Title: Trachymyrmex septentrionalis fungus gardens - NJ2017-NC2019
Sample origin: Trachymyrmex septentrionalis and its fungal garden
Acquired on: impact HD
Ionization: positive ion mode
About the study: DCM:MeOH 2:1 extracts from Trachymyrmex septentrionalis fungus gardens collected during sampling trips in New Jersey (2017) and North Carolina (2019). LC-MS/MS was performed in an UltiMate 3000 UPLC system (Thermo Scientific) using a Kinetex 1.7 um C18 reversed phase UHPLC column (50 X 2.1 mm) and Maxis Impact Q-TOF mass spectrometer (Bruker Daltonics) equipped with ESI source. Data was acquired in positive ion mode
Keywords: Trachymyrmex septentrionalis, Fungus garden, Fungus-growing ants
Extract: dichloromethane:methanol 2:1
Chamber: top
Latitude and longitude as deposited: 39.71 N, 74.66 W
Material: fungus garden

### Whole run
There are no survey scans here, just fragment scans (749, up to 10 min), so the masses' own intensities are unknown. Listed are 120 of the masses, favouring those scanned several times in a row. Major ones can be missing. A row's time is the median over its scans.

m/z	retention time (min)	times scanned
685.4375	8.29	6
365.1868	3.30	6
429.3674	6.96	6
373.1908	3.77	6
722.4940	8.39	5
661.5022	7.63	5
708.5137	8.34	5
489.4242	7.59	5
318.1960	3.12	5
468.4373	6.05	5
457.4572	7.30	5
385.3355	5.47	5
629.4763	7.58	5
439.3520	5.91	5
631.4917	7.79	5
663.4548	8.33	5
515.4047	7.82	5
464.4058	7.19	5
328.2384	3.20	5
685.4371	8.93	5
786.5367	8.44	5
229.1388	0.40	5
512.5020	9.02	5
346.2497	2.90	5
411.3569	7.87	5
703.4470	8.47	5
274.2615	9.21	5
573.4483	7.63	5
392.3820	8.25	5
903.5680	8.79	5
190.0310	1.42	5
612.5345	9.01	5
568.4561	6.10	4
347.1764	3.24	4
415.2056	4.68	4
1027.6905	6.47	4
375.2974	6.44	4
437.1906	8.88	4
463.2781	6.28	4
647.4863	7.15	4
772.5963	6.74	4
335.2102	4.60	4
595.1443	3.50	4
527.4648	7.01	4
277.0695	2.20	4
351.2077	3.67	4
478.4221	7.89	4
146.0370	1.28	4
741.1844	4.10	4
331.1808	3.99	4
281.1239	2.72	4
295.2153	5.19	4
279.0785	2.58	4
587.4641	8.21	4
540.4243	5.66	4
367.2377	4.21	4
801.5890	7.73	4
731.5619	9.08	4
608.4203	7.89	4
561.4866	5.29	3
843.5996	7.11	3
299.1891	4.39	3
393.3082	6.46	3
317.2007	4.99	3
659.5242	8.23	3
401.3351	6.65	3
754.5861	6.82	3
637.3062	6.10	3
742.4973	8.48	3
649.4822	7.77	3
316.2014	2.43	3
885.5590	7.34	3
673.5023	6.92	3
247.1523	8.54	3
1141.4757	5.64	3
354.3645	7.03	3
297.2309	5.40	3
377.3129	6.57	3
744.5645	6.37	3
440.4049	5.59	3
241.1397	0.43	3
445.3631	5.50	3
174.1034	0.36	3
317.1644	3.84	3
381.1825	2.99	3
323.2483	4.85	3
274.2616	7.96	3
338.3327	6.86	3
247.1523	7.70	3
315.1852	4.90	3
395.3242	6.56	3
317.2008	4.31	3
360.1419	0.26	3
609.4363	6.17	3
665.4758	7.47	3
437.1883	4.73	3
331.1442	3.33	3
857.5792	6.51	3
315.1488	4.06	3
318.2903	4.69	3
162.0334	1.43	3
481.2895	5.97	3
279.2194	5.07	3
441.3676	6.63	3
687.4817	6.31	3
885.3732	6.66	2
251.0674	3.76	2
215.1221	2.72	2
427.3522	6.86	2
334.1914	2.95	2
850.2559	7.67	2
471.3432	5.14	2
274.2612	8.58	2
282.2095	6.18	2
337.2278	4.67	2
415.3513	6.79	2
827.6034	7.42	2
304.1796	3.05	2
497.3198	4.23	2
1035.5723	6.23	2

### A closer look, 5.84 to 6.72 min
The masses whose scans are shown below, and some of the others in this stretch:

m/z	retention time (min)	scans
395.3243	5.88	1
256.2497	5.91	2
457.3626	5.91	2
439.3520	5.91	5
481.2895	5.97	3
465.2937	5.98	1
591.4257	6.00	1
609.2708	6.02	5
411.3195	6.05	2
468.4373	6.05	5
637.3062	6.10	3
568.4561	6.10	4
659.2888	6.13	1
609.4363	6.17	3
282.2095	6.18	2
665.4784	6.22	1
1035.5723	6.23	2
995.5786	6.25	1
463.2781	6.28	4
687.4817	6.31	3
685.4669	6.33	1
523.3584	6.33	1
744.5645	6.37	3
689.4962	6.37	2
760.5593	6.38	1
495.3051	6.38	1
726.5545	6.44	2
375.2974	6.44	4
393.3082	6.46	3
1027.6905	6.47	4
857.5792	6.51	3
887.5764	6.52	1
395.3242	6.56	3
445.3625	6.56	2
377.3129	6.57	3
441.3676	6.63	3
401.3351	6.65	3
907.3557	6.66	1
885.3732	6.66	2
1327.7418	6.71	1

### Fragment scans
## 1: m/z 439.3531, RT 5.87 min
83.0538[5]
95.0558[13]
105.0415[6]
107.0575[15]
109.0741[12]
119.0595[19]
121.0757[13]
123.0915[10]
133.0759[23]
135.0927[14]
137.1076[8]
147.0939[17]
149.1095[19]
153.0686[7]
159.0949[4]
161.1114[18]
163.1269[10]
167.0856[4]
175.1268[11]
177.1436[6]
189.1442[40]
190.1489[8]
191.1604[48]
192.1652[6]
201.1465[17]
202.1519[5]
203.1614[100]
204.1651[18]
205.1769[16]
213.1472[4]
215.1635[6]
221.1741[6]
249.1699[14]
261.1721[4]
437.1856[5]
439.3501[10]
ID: Small ions: 137.1076 C8H13N2+, 133.0759 C8H9N2+, 123.0915 C7H11N2+, 121.0757 C7H9N2+. No formula scored well. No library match.

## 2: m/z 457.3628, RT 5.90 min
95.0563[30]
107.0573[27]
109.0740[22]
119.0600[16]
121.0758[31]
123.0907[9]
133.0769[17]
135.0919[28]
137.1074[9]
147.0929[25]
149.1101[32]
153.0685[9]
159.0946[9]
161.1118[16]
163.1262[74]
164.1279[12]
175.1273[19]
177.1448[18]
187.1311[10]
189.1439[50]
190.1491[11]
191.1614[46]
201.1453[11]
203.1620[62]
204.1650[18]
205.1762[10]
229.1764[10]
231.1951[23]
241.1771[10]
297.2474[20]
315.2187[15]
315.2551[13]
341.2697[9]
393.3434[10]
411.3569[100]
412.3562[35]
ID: Neutral losses: CH2O2 to 411.3569. Small ions: 137.1074 C8H13N2+, 135.0919 C8H11N2+, 121.0758 C7H9N2+, 119.0600 C7H7N2+. No formula scored well. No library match.

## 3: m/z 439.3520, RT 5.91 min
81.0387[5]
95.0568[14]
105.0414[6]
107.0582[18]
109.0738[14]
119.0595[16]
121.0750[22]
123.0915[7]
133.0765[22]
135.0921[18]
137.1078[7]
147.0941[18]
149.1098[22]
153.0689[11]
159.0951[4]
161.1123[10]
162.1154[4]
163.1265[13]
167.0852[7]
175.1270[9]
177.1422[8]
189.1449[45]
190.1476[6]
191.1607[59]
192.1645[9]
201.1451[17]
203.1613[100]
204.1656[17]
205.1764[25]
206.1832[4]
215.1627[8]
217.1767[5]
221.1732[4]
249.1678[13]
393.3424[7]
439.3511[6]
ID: Small ions: 135.0921 C8H11N2+, 133.0765 C8H9N2+, 123.0915 C7H11N2+. No formula scored well. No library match.

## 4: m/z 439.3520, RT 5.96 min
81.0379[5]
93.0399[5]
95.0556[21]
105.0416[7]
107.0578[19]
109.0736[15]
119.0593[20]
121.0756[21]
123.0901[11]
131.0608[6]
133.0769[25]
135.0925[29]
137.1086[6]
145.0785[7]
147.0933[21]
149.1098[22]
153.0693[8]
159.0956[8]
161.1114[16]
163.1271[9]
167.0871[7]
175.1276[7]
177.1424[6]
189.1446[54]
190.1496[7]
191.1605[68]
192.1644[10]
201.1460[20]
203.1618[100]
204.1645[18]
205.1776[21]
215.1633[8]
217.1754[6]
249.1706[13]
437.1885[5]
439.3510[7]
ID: Small ions: 131.0608 C8H7N2+, 121.0756 C7H9N2+. No formula scored well. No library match.

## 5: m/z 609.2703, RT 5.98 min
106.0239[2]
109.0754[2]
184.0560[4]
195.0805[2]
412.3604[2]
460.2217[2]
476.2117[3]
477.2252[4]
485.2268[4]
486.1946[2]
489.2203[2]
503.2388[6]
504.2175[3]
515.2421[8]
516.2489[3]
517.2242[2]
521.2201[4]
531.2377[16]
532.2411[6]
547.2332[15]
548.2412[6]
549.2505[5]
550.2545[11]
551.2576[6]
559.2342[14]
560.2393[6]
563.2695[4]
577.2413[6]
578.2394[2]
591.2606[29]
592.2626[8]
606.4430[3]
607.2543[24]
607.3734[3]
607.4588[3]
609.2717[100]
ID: C34H41O10+; most likely C34H40O10 as [M+H]+. No structure assigned. This scan alone may not settle the call. Confidence 0.72.
Ranked candidates for C34H40O10 [M+H]+:
- Scortechinone R, C=C(C)C(O)Cc1c(O)c2c(c3c1OC(C)C3(C)C)OC13C(=CC4(OC)CC1C(C)(C)OC3(CC=C(C)C(=O)O)C4=O)C2=O (0.25)
- something else (0.75)
Fragment ions:
- 195.0805: C14H11O+
- 515.2421: C32H35O6+ (loss of C2H6O4)
- 531.2377: C32H35O7+ (loss of C2H6O3)
- 547.2332: C32H35O8+ (loss of C2H6O2)
- 548.2412: C32H36O8+•
- 550.2545: C32H38O8+•
- 559.2342: C33H35O8+
- 591.2606: C34H39O9+ (loss of H2O)
- 609.2717: C34H41O10+ precursor

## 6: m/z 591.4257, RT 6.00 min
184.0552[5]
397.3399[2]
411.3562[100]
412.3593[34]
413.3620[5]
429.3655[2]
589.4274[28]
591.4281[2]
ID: Tentative composition C35H59O7+. This scan alone may not settle the call. Much of the strong signal is not assigned to this ion.

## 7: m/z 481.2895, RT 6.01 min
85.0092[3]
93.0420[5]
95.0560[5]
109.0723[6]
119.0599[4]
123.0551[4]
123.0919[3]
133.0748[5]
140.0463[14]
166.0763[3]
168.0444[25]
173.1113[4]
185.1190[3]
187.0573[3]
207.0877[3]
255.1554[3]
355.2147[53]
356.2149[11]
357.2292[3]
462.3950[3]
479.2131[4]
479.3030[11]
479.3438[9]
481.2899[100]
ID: Small ions: 123.0919 C7H11N2+, 123.0551 C6H7N2O+, 119.0599 C7H7N2+. No formula scored well. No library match.

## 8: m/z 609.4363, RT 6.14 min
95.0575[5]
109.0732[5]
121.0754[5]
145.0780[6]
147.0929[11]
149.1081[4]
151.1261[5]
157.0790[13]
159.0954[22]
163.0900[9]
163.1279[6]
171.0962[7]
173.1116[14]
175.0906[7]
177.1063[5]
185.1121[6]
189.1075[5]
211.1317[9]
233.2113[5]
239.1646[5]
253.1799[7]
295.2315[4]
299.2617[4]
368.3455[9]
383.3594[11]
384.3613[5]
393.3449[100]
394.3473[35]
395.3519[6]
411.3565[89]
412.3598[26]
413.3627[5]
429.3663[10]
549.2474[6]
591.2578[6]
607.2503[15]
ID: Tentative composition C35H61O8+. This ion alone may not settle the call. Much of the strong signal is not assigned to this ion.

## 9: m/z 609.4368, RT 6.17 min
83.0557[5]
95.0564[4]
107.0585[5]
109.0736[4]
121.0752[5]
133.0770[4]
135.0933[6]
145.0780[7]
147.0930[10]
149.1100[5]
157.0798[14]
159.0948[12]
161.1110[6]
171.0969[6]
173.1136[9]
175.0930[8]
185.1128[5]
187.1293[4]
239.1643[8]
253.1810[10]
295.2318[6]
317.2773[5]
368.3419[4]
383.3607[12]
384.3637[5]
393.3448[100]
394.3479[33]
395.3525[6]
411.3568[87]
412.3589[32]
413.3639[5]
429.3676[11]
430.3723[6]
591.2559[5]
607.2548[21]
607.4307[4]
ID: Tentative composition C35H61O8+. This ion alone may not settle the call. Much of the strong signal is not assigned to this ion.

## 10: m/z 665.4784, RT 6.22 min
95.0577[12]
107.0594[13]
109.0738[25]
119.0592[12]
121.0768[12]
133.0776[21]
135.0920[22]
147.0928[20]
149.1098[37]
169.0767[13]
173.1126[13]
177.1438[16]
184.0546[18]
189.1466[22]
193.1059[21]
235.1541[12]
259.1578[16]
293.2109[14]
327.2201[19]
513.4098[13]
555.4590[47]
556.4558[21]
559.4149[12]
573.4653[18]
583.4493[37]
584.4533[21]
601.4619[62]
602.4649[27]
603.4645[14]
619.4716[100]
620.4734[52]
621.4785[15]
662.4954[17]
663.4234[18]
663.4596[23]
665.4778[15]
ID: Neutral losses: CH2O2 to 619.4716, CH2O2 + H2O to 601.4619. Small ions: 135.0920 C8H11N2+. No formula scored well. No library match.

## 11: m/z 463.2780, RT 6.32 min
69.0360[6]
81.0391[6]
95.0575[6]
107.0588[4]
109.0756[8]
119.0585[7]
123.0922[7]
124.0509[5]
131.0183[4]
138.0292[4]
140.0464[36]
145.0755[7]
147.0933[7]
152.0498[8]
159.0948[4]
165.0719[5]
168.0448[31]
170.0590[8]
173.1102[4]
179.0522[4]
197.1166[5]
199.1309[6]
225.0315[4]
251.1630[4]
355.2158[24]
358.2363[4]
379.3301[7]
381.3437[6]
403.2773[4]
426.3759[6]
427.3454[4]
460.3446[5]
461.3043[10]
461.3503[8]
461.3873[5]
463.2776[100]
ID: Small ions: 152.0498 C11H6N+, 145.0755 C9H9N2+, 124.0509 C5H6N3O+, 109.0756 C6H9N2+. No formula scored well. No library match.

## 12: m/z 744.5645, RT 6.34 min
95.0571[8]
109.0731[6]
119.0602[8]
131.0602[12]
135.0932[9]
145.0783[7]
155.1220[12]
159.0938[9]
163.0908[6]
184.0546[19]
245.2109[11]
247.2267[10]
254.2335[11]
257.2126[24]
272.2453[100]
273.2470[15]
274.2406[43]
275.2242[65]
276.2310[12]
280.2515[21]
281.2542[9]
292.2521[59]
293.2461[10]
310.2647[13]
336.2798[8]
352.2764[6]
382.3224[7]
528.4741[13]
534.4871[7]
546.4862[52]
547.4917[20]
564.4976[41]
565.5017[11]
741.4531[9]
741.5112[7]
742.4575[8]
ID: Tentative composition C41H78NO10+.

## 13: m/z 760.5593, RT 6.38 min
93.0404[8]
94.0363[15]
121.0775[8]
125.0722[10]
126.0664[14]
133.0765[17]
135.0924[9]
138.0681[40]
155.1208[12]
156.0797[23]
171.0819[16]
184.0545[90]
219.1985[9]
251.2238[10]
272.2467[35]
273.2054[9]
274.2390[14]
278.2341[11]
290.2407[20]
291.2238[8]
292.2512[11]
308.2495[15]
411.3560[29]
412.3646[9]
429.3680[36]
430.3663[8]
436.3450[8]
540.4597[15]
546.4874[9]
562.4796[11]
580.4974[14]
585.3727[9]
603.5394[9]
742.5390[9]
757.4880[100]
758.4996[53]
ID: Small ions: 133.0765 C8H9N2+, 126.0664 C5H8N3O+. No formula scored well. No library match.

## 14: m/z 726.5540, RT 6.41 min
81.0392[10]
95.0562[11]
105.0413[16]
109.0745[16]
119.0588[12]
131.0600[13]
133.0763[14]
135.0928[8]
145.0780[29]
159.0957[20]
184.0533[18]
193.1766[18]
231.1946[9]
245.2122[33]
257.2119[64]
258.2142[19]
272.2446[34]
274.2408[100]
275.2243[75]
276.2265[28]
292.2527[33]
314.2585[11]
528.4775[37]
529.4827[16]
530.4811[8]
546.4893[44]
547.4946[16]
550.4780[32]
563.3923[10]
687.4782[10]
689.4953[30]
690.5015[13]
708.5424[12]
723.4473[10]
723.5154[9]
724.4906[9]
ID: Neutral losses: H2O to 708.5424, C6H12O6 to 546.4893. Small ions: 133.0763 C8H9N2+, 131.0600 C8H7N2+. No formula scored well. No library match.

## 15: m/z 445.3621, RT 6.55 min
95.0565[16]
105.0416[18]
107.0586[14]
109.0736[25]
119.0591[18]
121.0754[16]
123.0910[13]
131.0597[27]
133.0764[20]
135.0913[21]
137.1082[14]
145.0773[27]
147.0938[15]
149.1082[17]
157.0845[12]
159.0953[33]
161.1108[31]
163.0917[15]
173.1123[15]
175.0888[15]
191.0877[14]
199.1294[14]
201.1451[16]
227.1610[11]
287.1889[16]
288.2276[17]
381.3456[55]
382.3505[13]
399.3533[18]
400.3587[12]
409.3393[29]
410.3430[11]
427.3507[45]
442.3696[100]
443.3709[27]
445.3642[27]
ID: Neutral losses: H2O to 427.3507, 2 H2O to 409.3393, CH2O2 + H2O to 381.3456. Small ions: 135.0913 C8H11N2+, 133.0764 C8H9N2+. No formula scored well. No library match.

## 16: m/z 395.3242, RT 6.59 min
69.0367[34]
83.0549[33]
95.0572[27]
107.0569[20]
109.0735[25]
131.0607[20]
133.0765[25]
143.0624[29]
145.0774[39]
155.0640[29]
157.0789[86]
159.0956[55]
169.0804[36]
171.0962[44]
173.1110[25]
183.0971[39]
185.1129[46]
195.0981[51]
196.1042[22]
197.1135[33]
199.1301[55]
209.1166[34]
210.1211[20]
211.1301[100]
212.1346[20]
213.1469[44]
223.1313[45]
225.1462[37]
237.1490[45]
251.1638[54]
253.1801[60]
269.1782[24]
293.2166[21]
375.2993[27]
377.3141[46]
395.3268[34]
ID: Small ions: 133.0765 C8H9N2+, 131.0607 C8H7N2+. No formula scored well. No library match.

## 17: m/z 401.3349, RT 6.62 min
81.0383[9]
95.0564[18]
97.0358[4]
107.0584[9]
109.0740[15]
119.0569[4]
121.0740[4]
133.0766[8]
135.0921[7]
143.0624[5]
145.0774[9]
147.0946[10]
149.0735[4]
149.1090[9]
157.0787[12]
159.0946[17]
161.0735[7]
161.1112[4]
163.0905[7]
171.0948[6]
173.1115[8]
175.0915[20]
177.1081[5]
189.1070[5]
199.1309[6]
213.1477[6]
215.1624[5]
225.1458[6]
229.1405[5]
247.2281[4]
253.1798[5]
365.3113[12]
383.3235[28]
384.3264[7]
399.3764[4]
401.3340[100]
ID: Neutral losses: H2O to 383.3235. Small ions: 135.0921 C8H11N2+. No formula scored well. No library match.

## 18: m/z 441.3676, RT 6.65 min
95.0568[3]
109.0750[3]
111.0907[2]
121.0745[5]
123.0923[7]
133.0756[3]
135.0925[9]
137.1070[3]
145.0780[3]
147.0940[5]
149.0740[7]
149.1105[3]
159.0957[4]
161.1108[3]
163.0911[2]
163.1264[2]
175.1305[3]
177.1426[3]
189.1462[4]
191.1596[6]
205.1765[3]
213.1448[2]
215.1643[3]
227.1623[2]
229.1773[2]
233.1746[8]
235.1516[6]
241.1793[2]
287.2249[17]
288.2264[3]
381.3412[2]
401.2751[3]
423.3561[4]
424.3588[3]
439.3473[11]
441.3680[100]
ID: Neutral losses: H2O to 423.3561. Small ions: 137.1070 C8H13N2+, 133.0756 C8H9N2+. No formula scored well. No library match.

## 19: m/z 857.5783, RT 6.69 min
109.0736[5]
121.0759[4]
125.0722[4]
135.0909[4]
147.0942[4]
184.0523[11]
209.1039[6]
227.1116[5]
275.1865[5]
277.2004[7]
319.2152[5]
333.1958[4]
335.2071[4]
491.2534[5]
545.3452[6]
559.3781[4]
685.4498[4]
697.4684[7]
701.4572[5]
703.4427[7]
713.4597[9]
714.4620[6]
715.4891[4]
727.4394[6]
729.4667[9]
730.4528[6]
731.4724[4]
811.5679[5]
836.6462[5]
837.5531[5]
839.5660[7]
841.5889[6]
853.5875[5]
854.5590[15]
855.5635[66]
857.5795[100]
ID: Small ions: 121.0759 C7H9N2+. No formula scored well. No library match.

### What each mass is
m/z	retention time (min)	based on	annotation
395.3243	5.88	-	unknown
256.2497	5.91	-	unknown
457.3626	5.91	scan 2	unknown
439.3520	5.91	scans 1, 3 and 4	unknown
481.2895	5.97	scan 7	unknown
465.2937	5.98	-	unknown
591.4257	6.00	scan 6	tentatively C35H59O7+ (the spectrum may be mixed)
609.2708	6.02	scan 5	probably C34H40O10 [M+H]+
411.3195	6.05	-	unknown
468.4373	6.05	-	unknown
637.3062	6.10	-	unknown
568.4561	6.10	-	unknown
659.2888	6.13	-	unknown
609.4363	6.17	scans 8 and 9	tentatively C35H61O8+ (the spectrum may be mixed)
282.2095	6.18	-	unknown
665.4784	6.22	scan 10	unknown
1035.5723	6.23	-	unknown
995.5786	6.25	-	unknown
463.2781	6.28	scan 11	unknown
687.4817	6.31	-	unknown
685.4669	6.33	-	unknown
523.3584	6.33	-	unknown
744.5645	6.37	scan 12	tentatively C41H78NO10+
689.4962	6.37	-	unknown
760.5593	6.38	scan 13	unknown
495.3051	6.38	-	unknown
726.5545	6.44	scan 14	unknown
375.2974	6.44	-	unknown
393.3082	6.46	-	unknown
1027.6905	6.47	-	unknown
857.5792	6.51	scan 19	unknown
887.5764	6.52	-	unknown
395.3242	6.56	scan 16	unknown
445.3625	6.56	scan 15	unknown
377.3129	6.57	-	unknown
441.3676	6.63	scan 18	unknown
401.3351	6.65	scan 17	unknown
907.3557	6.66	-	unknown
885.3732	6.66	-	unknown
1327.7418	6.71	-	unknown